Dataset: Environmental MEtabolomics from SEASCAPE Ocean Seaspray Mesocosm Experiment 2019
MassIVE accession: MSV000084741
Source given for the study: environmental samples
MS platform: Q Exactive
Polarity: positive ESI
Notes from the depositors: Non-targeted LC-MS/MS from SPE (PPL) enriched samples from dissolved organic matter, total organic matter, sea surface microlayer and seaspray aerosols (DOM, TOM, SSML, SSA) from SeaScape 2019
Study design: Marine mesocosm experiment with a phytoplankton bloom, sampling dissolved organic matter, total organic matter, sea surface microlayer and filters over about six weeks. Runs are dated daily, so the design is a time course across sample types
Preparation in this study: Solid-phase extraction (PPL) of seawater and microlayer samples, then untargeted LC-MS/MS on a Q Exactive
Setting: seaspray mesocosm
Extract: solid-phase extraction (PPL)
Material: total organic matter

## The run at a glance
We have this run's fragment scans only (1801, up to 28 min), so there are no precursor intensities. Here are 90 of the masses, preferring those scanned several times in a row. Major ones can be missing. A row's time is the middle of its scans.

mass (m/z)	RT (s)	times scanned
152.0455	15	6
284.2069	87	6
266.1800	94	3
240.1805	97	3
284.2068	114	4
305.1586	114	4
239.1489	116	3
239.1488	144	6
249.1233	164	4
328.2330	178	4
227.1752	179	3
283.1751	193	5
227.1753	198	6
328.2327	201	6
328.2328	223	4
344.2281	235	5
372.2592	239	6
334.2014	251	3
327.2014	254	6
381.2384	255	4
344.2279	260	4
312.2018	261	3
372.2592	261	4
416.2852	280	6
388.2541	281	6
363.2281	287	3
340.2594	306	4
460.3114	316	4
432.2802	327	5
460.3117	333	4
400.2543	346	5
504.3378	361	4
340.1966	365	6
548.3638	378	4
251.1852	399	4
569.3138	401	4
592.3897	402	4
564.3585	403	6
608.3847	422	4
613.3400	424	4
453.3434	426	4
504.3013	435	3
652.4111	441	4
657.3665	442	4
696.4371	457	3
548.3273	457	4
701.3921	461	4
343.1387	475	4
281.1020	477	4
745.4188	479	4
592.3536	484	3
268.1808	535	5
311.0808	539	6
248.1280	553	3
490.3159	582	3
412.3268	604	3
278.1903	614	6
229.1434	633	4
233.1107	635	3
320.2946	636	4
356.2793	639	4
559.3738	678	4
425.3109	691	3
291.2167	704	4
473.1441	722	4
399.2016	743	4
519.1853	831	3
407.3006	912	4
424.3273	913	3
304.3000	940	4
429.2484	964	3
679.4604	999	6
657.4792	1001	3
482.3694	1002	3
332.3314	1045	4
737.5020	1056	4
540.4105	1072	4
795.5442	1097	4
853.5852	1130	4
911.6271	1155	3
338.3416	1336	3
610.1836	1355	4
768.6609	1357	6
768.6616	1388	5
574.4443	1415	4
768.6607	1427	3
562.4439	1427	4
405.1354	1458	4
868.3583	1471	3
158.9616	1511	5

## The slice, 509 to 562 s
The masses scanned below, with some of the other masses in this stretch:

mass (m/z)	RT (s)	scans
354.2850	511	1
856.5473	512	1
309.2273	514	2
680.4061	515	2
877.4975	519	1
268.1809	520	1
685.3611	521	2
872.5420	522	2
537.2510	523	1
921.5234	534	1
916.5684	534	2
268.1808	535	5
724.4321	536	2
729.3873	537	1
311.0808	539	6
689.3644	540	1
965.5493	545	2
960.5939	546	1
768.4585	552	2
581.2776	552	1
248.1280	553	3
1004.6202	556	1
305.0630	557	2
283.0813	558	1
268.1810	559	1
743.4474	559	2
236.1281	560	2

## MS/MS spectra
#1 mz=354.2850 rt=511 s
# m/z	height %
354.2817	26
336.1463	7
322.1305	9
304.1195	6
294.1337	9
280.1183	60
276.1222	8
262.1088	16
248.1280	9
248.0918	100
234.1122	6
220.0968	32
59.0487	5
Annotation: C17H40NO6+; most likely C17H36O6 as [M+NH4]+. No structure assigned. Some main peaks are unassigned, so the spectrum may be mixed.

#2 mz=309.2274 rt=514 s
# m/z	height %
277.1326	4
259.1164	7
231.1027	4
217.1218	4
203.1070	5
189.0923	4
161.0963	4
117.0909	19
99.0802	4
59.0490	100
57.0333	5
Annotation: [M+H]+ of C15H32O6; a weak lead is PPG (5), CC(O)COC(C)COC(C)COC(C)COC(C)CO or something close to it. This scan alone may not settle the call.
Fragment ions: 117.0909 C6H13O2+ loss of C9H20O4; 59.0490 C3H7O+; 57.0333 C3H5O+
Structure candidates for C15H32O6 [M+H]+, most likely first: PPG (5), CC(O)COC(C)COC(C)COC(C)COC(C)CO 0.39; CC(O)COC(C)COCC(C)OCC(C)OCC(C)O 0.14; 2-[2,2-bis(2-hydroxypropoxymethyl)butoxy]propan-1-ol, CCC(COCC(C)O)(COCC(C)O)COC(C)CO 0.03; something else 0.44

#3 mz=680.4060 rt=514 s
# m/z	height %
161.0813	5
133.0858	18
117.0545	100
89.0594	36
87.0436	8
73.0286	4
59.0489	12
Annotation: Tentatively COC(=O)COCCOCCOCCOCCOCCOCCOCCOCCOCCOCCOCCOCCOCCO (C29H58O16, [M+NH4]+). Class: Carboxylic acids and derivatives.
Fragment ions: 161.0813 C7H13O4+; 133.0858 C6H13O3+; 117.0545 C5H9O3+; 89.0594 C4H9O2+; 87.0436 C4H7O2+; 59.0489 C3H7O+
Structure candidates for C29H58O16 [M+NH4]+, most likely first: COC(=O)COCCOCCOCCOCCOCCOCCOCCOCCOCCOCCOCCOCCOCCO 0.68; O=C(O)CCOCCOCCOCCOCCOCCOCCOCCOCCOCCOCCOCCOCCOCCO 0.03; something else 0.29

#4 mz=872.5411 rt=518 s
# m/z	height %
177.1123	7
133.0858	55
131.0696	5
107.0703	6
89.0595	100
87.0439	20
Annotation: Likely OCCOCCOCCOCCOCCOCCOCCOCCOCCOCCOCCOCCOCCOCCOCCOCCOCCOCCOCCO (C38H78O20, [M+NH4]+). Class: Organooxygen compounds.
Fragment ions: 177.1123 C8H17O4+ (*CCOCCOCCOCCO); 133.0858 C6H13O3+ (*CCOCCOCCO); 131.0696 C6H11O3+; 107.0703 C4H11O3+ (*OCCOCCO); 89.0595 C4H9O2+ (*CCOCCO); 87.0439 C4H7O2+
Structure candidates for C38H78O20 [M+NH4]+, most likely first: OCCOCCOCCOCCOCCOCCOCCOCCOCCOCCOCCOCCOCCOCCOCCOCCOCCOCCOCCO 0.73; something else 0.27

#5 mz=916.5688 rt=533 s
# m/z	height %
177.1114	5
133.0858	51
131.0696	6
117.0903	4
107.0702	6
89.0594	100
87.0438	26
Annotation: Likely OCCOCCOCCOCCOCCOCCOCCOCCOCCOCCOCCOCCOCCOCCOCCOCCOCCOCCOCCOCCO (C40H82O21, [M+NH4]+). Class: Organooxygen compounds.
Fragment ions: 177.1114 C8H17O4+ (*CCOCCOCCOCCO); 133.0858 C6H13O3+ (*CCOCCOCCO); 131.0696 C6H11O3+; 107.0702 C4H11O3+ (*OCCOCCO); 89.0594 C4H9O2+ (*CCOCCO); 87.0438 C4H7O2+
Structure candidates for C40H82O21 [M+NH4]+, most likely first: OCCOCCOCCOCCOCCOCCOCCOCCOCCOCCOCCOCCOCCOCCOCCOCCOCCOCCOCCOCCO 0.77; something else 0.23

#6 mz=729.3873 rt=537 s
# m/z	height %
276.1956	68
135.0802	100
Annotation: C31H62NaO17+; most likely C31H62O17 as [M+Na]+. No structure assigned. Class: Carboxylic acids and derivatives. Another ion of the same compound would help confirm this.
Fragment ions: 135.0802 C9H11O+

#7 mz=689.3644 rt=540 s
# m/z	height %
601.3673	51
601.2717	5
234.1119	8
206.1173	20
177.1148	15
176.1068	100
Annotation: Tentative formulas, best first: C36H53N2O11+, score 0.25.

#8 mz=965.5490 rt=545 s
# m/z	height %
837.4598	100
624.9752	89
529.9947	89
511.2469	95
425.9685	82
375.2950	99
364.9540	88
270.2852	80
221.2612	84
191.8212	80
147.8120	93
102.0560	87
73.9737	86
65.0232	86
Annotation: Composition C42H86NaO22+; not identified further. Another ion of the same compound would help confirm this.

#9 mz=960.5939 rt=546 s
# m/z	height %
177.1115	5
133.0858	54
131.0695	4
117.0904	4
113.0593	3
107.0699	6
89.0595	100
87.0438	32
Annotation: Likely OCCOCCOCCOCCOCCOCCOCCOCCOCCOCCOCCOCCOCCOCCOCCOCCOCCOCCOCCOCCOCCO (C42H86O22, [M+NH4]+). Class: Organooxygen compounds.
Fragment ions: 177.1115 C8H17O4+ (*CCOCCOCCOCCO); 133.0858 C6H13O3+ (*CCOCCOCCO); 131.0695 C6H11O3+; 107.0699 C4H11O3+ (*OCCOCCO); 89.0595 C4H9O2+ (*CCOCCO); 87.0438 C4H7O2+
Structure candidates for C42H86O22 [M+NH4]+, most likely first: OCCOCCOCCOCCOCCOCCOCCOCCOCCOCCOCCOCCOCCOCCOCCOCCOCCOCCOCCOCCOCCO 0.77; something else 0.23

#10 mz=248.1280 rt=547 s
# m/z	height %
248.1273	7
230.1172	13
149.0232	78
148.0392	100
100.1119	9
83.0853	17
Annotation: Likely 2-(cyclohexylcarbamoyl)benzoic acid, O=C(O)c1ccccc1C(=O)NC1CCCCC1 (C14H17NO3, [M+H]+). Class: Benzene and substituted derivatives.
Fragment ions: 248.1273 C14H18NO3+ (precursor); 230.1172 C14H16NO2+ loss of H2O; 149.0232 C8H5O3+ (*C(=O)c1ccccc1C(=O)O); 148.0392 C8H6NO2+ loss of C6H12O; 100.1119 C6H14N+ (*NC1CCCCC1); 83.0853 C6H11+ (*C1CCCCC1)
Structure candidates for C14H17NO3 [M+H]+, most likely first: 2-(cyclohexylcarbamoyl)benzoic acid, O=C(O)c1ccccc1C(=O)NC1CCCCC1 0.76; something else 0.24

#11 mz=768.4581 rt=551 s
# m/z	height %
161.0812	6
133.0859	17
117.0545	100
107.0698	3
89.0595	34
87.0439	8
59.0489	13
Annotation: Tentatively COC(=O)COCCOCCOCCOCCOCCOCCOCCOCCOCCOCCOCCOCCOCCOCCOCCO (C33H66O18, [M+NH4]+). Class: Carboxylic acids and derivatives.
Fragment ions: 161.0812 C7H13O4+; 133.0859 C6H13O3+; 117.0545 C5H9O3+; 89.0595 C4H9O2+; 87.0439 C4H7O2+; 59.0489 C3H7O+
Structure candidates for C33H66O18 [M+NH4]+, most likely first: COC(=O)COCCOCCOCCOCCOCCOCCOCCOCCOCCOCCOCCOCCOCCOCCOCCO 0.52; O=C(O)CCOCCOCCOCCOCCOCCOCCOCCOCCOCCOCCOCCOCCOCCOCCOCCO 0.09; something else 0.39

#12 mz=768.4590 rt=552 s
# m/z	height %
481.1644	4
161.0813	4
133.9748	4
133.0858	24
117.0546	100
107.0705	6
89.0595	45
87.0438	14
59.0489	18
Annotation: Tentatively COC(=O)COCCOCCOCCOCCOCCOCCOCCOCCOCCOCCOCCOCCOCCOCCOCCO (C33H66O18, [M+NH4]+). Class: Carboxylic acids and derivatives.
Fragment ions: 161.0813 C7H13O4+; 133.0858 C6H13O3+; 117.0546 C5H9O3+; 107.0705 C4H11O3+; 89.0595 C4H9O2+; 87.0438 C4H7O2+; 59.0489 C3H7O+
Structure candidates for C33H66O18 [M+NH4]+, most likely first: COC(=O)COCCOCCOCCOCCOCCOCCOCCOCCOCCOCCOCCOCCOCCOCCOCCO 0.52; O=C(O)CCOCCOCCOCCOCCOCCOCCOCCOCCOCCOCCOCCOCCOCCOCCOCCO 0.09; something else 0.39

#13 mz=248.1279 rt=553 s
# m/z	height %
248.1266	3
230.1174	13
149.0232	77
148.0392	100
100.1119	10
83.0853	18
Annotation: Likely 2-(cyclohexylcarbamoyl)benzoic acid, O=C(O)c1ccccc1C(=O)NC1CCCCC1 (C14H17NO3, [M+H]+). Class: Benzene and substituted derivatives.
Fragment ions: 248.1266 C14H18NO3+ (precursor); 230.1174 C14H16NO2+ loss of H2O; 149.0232 C8H5O3+ (*C(=O)c1ccccc1C(=O)O); 148.0392 C8H6NO2+ loss of C6H12O; 100.1119 C6H14N+ (*NC1CCCCC1); 83.0853 C6H11+ (*C1CCCCC1)
Structure candidates for C14H17NO3 [M+H]+, most likely first: 2-(cyclohexylcarbamoyl)benzoic acid, O=C(O)c1ccccc1C(=O)NC1CCCCC1 0.76; something else 0.24

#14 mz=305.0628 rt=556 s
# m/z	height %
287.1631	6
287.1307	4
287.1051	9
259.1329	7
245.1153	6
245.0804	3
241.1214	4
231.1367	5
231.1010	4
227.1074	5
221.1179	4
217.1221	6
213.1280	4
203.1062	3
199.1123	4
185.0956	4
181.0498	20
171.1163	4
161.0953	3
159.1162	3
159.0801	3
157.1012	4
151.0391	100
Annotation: C13H14NaO7+; most likely C13H14O7 as [M+Na]+. No structure assigned. Another ion of the same compound would help confirm this.
Fragment ions: 181.0498 C9H9O4+ loss of C4H5NaO3; 151.0391 C8H7O3+ loss of C5H7NaO4

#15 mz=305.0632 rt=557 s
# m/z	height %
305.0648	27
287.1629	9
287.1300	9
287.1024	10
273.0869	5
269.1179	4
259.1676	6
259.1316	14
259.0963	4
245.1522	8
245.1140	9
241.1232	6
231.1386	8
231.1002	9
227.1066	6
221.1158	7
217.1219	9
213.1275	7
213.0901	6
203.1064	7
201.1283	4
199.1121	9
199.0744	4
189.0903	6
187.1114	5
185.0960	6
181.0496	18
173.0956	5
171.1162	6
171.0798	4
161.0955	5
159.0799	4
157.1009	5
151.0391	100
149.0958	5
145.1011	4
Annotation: C13H14NaO7+; most likely C13H14O7 as [M+Na]+. No structure assigned. Class: Benzene and substituted derivatives. Another ion of the same compound would help confirm this.
Fragment ions: 305.0648 C13H14NaO7+ (precursor); 181.0496 C9H9O4+ loss of C4H5NaO3; 159.0799 C11H11O+ loss of C2H3NaO6; 151.0391 C8H7O3+ loss of C5H7NaO4; 149.0958 C10H13O+ loss of C3HNaO6

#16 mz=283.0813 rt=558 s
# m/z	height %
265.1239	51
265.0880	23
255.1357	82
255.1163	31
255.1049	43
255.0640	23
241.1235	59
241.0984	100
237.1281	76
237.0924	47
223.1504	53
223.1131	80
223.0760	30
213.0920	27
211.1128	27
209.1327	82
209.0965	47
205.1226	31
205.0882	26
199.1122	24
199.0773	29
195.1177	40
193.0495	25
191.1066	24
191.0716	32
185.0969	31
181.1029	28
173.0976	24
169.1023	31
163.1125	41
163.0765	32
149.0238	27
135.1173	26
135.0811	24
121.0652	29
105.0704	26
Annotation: Comes out with scan 14, and together they fit one molecule, C13H14O7, as [M+Na]+ there and [M+H]+ here. The ion is then C13H15O7+.

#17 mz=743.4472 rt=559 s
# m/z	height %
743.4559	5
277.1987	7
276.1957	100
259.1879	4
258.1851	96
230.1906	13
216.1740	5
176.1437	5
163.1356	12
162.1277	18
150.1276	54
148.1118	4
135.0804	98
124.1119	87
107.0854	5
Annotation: Small ions: 162.1277 C11H16N+, 150.1276 C10H16N+, 135.0804 C9H11O+, 124.1119 C8H14N+. Tentative formulas, best first: C41H63N2O10+, score 0.19.

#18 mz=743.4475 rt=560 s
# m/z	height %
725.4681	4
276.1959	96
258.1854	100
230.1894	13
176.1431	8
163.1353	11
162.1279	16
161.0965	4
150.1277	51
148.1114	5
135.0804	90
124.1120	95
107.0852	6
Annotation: Small ions: 162.1279 C11H16N+, 150.1277 C10H16N+, 148.1114 C10H14N+, 135.0804 C9H11O+, 124.1120 C8H14N+, 107.0852 C8H11+. Tentative formulas, best first: C41H63N2O10+, score 0.21.

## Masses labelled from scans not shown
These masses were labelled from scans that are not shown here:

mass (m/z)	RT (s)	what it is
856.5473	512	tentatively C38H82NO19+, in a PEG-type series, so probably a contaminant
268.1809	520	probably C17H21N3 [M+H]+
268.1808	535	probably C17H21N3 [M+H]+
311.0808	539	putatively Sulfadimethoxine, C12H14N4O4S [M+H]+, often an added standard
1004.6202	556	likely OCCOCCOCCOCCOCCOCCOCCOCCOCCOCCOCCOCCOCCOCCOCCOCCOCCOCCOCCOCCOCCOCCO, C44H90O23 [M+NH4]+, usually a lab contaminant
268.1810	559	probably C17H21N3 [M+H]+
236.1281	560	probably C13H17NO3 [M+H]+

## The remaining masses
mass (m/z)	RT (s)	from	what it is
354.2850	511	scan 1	probably C17H36O6 [M+NH4]+ (the spectrum may be mixed)
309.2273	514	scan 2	tentatively PPG (5) or an isomer, C15H32O6 [M+H]+, usually a lab contaminant
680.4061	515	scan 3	tentatively COC(=O)COCCOCCOCCOCCOCCOCCOCCOCCOCCOCCOCCOCCOCCO, C29H58O16 [M+NH4]+, usually a lab contaminant
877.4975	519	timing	probably [M+Na]+ of the molecule that gives 872.5420 (C38H78O20), usually a lab contaminant
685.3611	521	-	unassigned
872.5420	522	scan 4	likely OCCOCCOCCOCCOCCOCCOCCOCCOCCOCCOCCOCCOCCOCCOCCOCCOCCOCCOCCO, C38H78O20 [M+NH4]+, usually a lab contaminant
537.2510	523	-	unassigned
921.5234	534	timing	probably [M+Na]+ of the molecule that gives 916.5684 (C40H82O21), usually a lab contaminant
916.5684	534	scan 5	likely OCCOCCOCCOCCOCCOCCOCCOCCOCCOCCOCCOCCOCCOCCOCCOCCOCCOCCOCCOCCO, C40H82O21 [M+NH4]+, usually a lab contaminant
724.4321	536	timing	probably [M+NH4]+ of the molecule that gives 729.3873 (C31H62O17)
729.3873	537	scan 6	probably C31H62O17 [M+Na]+
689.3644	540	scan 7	unassigned
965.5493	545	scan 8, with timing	probably [M+Na]+ of the molecule that gives 960.5939 (C42H86O22), usually a lab contaminant
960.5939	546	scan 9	likely OCCOCCOCCOCCOCCOCCOCCOCCOCCOCCOCCOCCOCCOCCOCCOCCOCCOCCOCCOCCOCCO, C42H86O22 [M+NH4]+, usually a lab contaminant
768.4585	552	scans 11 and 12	tentatively COC(=O)COCCOCCOCCOCCOCCOCCOCCOCCOCCOCCOCCOCCOCCOCCOCCO, C33H66O18 [M+NH4]+, usually a lab contaminant
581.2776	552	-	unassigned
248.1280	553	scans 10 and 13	likely 2-(cyclohexylcarbamoyl)benzoic acid, C14H17NO3 [M+H]+
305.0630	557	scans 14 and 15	probably C13H14O7 [M+Na]+
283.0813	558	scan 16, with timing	probably [M+H]+ of the molecule that gives 305.0630 (C13H14O7)
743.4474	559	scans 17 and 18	unassigned

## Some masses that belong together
- At 522 s, 2 masses probably come from one molecule, likely OCCOCCOCCOCCOCCOCCOCCOCCOCCOCCOCCOCCOCCOCCOCCOCCOCCOCCOCCO (C38H78O20), usually a lab contaminant: 872.5420 [M+NH4]+ and 877.4975 [M+Na]+.
- At 534 s, 2 masses probably come from one molecule, likely OCCOCCOCCOCCOCCOCCOCCOCCOCCOCCOCCOCCOCCOCCOCCOCCOCCOCCOCCOCCO (C40H82O21), usually a lab contaminant: 916.5684 [M+NH4]+ and 921.5234 [M+Na]+.
- At 537 s, 2 masses probably come from one molecule, C31H62O17: 729.3873 [M+Na]+ and 724.4321 [M+NH4]+.
- At 546 s, 2 masses probably come from one molecule, likely OCCOCCOCCOCCOCCOCCOCCOCCOCCOCCOCCOCCOCCOCCOCCOCCOCCOCCOCCOCCOCCO (C42H86O22), usually a lab contaminant: 960.5939 [M+NH4]+ and 965.5493 [M+Na]+.
- At 557 s, 2 masses probably come from one molecule, C13H14O7: 305.0630 [M+Na]+ and 283.0813 [M+H]+.